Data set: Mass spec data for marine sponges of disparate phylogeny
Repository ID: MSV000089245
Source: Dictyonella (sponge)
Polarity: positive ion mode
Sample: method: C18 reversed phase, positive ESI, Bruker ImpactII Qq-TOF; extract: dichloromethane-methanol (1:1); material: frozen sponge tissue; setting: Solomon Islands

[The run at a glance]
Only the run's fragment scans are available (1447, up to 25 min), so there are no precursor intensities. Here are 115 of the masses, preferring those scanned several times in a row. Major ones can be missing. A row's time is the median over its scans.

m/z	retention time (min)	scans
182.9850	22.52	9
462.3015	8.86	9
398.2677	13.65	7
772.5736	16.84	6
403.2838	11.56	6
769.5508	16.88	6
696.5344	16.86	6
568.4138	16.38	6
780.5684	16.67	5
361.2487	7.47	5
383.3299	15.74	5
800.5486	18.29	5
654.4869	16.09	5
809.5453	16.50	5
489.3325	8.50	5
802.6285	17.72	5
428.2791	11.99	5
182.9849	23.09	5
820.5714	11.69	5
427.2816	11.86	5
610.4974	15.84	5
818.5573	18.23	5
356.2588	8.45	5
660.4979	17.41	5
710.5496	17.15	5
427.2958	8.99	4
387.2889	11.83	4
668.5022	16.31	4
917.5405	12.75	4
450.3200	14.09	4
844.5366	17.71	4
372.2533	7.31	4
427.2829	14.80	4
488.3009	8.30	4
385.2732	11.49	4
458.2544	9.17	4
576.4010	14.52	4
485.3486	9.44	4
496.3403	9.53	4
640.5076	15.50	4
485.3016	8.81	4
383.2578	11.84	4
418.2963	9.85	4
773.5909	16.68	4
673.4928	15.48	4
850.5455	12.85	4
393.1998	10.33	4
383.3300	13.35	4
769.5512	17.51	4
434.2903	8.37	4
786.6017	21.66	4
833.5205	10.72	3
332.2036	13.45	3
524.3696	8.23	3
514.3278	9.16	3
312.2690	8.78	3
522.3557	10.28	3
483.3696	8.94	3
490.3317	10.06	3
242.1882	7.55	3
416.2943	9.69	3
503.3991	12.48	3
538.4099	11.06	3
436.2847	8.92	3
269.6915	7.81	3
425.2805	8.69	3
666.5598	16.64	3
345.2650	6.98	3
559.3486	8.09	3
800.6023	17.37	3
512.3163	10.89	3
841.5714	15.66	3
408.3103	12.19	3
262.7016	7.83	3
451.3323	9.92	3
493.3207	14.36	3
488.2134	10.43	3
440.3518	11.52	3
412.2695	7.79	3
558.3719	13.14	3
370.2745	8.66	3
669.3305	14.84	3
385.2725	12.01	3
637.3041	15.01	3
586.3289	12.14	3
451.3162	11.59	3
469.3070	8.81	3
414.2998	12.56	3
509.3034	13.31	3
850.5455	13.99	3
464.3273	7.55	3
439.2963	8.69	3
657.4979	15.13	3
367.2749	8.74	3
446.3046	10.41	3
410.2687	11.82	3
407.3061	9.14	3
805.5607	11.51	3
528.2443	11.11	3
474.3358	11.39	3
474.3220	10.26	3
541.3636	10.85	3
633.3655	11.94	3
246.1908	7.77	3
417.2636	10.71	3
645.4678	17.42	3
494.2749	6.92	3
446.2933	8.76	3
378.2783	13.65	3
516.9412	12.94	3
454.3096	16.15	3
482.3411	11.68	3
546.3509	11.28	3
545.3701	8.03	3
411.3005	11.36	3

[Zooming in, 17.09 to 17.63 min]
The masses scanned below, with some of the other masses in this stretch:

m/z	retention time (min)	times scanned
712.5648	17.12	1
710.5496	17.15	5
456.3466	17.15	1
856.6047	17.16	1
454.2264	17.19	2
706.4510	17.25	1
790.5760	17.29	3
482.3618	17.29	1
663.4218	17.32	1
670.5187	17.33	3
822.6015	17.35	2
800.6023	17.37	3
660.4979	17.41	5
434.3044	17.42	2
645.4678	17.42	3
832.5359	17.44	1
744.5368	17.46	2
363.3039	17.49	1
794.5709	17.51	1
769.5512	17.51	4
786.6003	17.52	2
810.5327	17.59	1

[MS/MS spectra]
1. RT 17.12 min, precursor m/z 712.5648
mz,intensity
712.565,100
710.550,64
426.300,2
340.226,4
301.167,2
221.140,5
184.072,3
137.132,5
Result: Candidate ion formulas, none certain: C41H79NO6P+, score 0.28; C48H74NO3+, score 0.12.

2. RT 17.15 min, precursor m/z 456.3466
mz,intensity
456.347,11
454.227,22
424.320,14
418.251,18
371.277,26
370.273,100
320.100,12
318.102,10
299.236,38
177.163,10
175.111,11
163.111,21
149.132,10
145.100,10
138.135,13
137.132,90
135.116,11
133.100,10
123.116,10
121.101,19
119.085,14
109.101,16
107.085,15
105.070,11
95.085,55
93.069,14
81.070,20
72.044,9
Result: Likely formula C29H45NO3 ([M+H]+, ion C29H46NO3+).
Peak formulas, by exact mass:
- 456.347: C29H46NO3+ precursor
- 424.320: C28H42NO2+
- 370.273: C24H36NO2+
- 299.236: C21H31O+
- 177.163: C13H21+
- 175.111: C12H15O+
- 163.111: C11H15O+
- 149.132: C11H17+
- 145.100: C11H13+
- 135.116: C10H15+
- 133.100: C10H13+
- 123.116: C9H15+
- 121.101: C9H13+
- 119.085: C9H11+
- 109.101: C8H13+
- 107.085: C8H11+
- 105.070: C8H9+
- 95.085: C7H11+
- 93.069: C7H9+
- 81.070: C6H9+
- 72.044: C3H6NO+

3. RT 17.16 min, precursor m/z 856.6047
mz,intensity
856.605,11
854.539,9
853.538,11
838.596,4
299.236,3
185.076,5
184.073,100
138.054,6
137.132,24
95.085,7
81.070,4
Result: Likely formula C47H86NO10P ([M+H]+, ion C47H87NO10P+). Likely class: Glycerophospholipids.
Peak formulas, by exact mass:
- 856.605: C47H87NO10P+ precursor
- 838.596: C47H85NO9P+
- 184.073: C5H15NO4P+
- 138.054: C7H8NO2+
- 95.085: C7H11+

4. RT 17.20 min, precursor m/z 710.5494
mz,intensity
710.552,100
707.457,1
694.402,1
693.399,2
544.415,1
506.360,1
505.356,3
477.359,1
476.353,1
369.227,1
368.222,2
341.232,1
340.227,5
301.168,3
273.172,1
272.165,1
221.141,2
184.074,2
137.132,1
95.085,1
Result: Candidate ion formulas, none certain: C41H77NO6P+, score 0.25. Low-mass fragments fit 95.085 C7H11+.

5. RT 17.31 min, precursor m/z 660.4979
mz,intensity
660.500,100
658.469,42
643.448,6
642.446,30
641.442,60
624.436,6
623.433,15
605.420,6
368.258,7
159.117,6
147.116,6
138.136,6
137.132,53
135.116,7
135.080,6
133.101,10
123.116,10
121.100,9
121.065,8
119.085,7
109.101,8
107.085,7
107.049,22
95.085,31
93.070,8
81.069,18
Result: Ion formula probably C43H66NO4+. A better scan would help confirm this.
Peak formulas, by exact mass:
- 660.500: C43H66NO4+ precursor
- 368.258: C24H34NO2+
- 159.117: C12H15+
- 147.116: C11H15+
- 135.116: C10H15+
- 135.080: C9H11O+
- 133.101: C10H13+
- 123.116: C9H15+
- 121.100: C9H13+
- 121.065: C8H9O+
- 119.085: C9H11+
- 109.101: C8H13+
- 107.085: C8H11+
- 107.049: C7H7O+
- 95.085: C7H11+
- 93.070: C7H9+
- 81.069: C6H9+

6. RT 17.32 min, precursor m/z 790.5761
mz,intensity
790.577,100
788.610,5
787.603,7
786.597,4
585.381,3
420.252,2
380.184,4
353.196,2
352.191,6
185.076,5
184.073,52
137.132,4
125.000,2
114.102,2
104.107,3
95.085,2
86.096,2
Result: Level 3: PC O-38:7 | C46H80NO7P | [M+H]+. Only the total of carbons and double bonds is known.
Peak formulas, by exact mass:
- 790.577: C46H81NO7P+ precursor
- 184.073: C5H15NO4P+
- 125.000: C2H6O4P+
- 104.107: C5H14NO+

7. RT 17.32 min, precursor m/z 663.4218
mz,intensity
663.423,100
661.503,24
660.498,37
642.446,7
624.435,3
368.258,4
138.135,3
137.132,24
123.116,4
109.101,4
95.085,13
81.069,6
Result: Low-mass fragments fit 109.101 C8H13+.

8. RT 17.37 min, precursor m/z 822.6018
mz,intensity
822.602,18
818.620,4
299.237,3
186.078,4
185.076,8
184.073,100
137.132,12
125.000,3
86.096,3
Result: Ion formula probably C47H85NO8P+.
Peak formulas, by exact mass:
- 822.602: C47H85NO8P+ precursor
- 184.073: C5H15NO4P+

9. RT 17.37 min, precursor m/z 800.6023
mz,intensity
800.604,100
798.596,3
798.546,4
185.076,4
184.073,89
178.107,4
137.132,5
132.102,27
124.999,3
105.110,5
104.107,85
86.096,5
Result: Low-mass fragments fit 104.107 C5H14NO+, 86.096 C5H12N+.

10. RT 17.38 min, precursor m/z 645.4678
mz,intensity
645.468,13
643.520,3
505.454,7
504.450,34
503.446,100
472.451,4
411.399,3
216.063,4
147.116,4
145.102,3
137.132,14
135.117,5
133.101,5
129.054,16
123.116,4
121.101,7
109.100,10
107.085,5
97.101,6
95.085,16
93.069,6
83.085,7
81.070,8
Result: Ion formula probably C37H66NaO7+.
Peak formulas, by exact mass:
- 645.468: C37H66NaO7+ precursor
- 147.116: C11H15+
- 135.117: C10H15+
- 133.101: C10H13+
- 129.054: C6H9O3+
- 123.116: C9H15+
- 121.101: C9H13+
- 109.100: C8H13+
- 107.085: C8H11+
- 97.101: C7H13+
- 95.085: C7H11+
- 93.069: C7H9+
- 83.085: C6H11+
- 81.070: C6H9+

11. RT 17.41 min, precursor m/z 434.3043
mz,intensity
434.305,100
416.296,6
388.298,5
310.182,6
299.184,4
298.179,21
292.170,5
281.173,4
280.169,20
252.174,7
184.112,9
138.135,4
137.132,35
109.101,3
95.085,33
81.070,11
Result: Composition C29H40NO2+; not identified further.
Peak formulas, by exact mass:
- 434.305: C29H40NO2+ precursor
- 416.296: C29H38NO+
- 388.298: C28H38N+
- 310.182: C20H24NO2+
- 298.179: C19H24NO2+
- 292.170: C20H22NO+
- 280.169: C19H22NO+
- 252.174: C18H22N+
- 184.112: C13H14N+
- 109.101: C8H13+
- 95.085: C7H11+
- 81.070: C6H9+

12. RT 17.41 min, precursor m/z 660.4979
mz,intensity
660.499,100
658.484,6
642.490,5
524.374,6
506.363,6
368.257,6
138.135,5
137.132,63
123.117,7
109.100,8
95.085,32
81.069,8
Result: Likely formula C43H65NO4 ([M+H]+, ion C43H66NO4+).
Peak formulas, by exact mass:
- 660.499: C43H66NO4+ precursor
- 642.490: C43H64NO3+
- 524.374: C33H50NO4+
- 506.363: C33H48NO3+
- 368.257: C24H34NO2+
- 123.117: C9H15+
- 109.100: C8H13+
- 95.085: C7H11+
- 81.069: C6H9+

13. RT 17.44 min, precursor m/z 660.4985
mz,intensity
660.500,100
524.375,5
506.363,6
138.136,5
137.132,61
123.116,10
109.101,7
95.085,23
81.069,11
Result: Likely formula C43H65NO4 ([M+H]+, ion C43H66NO4+).
Peak formulas, by exact mass:
- 660.500: C43H66NO4+ precursor
- 524.375: C33H50NO4+
- 506.363: C33H48NO3+
- 123.116: C9H15+
- 109.101: C8H13+
- 95.085: C7H11+
- 81.069: C6H9+

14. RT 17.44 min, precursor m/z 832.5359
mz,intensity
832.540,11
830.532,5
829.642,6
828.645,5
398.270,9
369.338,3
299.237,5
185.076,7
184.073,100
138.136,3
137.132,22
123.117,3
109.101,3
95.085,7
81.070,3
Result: Low-mass fragments fit 95.085 C7H11+.

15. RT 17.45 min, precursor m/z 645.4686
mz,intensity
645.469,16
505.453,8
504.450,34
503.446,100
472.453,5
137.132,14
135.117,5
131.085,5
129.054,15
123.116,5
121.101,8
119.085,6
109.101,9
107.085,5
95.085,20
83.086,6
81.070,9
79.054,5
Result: Ion formula probably C37H66NaO7+.
Peak formulas, by exact mass:
- 645.469: C37H66NaO7+ precursor
- 135.117: C10H15+
- 131.085: C10H11+
- 129.054: C6H9O3+
- 123.116: C9H15+
- 121.101: C9H13+
- 119.085: C9H11+
- 109.101: C8H13+
- 107.085: C8H11+
- 95.085: C7H11+
- 83.086: C6H11+
- 81.070: C6H9+
- 79.054: C6H7+

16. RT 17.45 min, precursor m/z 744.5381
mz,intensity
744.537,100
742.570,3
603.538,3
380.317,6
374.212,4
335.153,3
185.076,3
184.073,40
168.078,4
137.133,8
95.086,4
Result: Low-mass fragments fit 95.086 C7H11+.

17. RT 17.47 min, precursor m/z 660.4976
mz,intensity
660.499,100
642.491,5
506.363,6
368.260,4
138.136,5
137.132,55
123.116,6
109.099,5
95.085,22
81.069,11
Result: Likely formula C43H65NO4 ([M+H]+, ion C43H66NO4+).
Peak formulas, by exact mass:
- 660.499: C43H66NO4+ precursor
- 642.491: C43H64NO3+
- 506.363: C33H48NO3+
- 368.260: C24H34NO2+
- 123.116: C9H15+
- 95.085: C7H11+
- 81.069: C6H9+

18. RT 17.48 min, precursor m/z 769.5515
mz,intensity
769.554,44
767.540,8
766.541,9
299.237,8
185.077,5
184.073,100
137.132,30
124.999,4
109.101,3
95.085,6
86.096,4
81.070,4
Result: Low-mass fragments fit 95.085 C7H11+.

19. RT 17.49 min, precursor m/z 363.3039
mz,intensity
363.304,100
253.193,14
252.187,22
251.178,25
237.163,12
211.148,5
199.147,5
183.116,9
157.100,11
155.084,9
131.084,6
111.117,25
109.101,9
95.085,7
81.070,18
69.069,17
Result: Composition C27H39+; not identified further. Likely class: Steroids and steroid derivatives.
Peak formulas, by exact mass:
- 363.304: C27H39+ precursor
- 253.193: C19H25+
- 251.178: C19H23+
- 237.163: C18H21+
- 211.148: C16H19+
- 199.147: C15H19+
- 183.116: C14H15+
- 157.100: C12H13+
- 155.084: C12H11+
- 111.117: C8H15+
- 109.101: C8H13+
- 95.085: C7H11+
- 81.070: C6H9+
- 69.069: C5H9+

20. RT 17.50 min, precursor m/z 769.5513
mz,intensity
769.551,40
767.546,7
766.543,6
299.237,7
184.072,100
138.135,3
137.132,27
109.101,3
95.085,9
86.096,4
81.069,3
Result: Low-mass fragments fit 95.085 C7H11+.

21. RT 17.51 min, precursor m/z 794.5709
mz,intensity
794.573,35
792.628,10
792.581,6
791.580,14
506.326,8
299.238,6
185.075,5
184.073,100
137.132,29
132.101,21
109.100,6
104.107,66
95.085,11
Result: Ion formula probably C43H82NNaO8P+. Another ion of the same compound would help confirm this.
Peak formulas, by exact mass:
- 794.573: C43H82NNaO8P+ precursor
- 506.326: C25H49NO7P+
- 299.238: C21H31O+
- 132.101: C6H14NO2+
- 109.100: C8H13+
- 104.107: C5H14NO+
- 95.085: C7H11+

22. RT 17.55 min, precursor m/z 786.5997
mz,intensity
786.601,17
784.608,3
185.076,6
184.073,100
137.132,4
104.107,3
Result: phosphatidylcholine; PC 36:2; C44H84NO8P; [M+H]+. Only the total of carbons and double bonds is known.
Peak formulas, by exact mass:
- 786.601: C44H85NO8P+ precursor
- 184.073: C5H15NO4P+

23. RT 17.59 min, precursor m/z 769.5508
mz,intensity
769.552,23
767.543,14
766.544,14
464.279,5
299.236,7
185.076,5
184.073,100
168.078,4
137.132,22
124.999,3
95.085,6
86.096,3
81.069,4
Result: Low-mass fragments fit 95.085 C7H11+.

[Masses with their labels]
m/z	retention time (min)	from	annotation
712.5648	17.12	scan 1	unknown
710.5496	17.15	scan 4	unknown
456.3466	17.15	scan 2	probably C29H45NO3 [M+H]+
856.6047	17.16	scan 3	probably C47H86NO10P [M+H]+
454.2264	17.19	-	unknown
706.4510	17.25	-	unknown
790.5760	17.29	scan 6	PC O-38:7, C46H80NO7P [M+H]+
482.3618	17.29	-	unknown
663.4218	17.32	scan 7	unknown
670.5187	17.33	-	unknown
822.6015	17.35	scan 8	tentatively C47H85NO8P+
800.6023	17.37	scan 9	unknown
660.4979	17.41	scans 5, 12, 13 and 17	probably C43H65NO4 [M+H]+
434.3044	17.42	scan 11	C29H40NO2+
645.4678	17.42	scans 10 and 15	tentatively C37H66NaO7+
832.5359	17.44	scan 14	unknown
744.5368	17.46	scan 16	unknown
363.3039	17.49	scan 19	C27H39+
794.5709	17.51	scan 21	tentatively C43H82NNaO8P+
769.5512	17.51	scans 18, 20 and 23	unknown
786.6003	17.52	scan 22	PC 36:2, C44H84NO8P [M+H]+
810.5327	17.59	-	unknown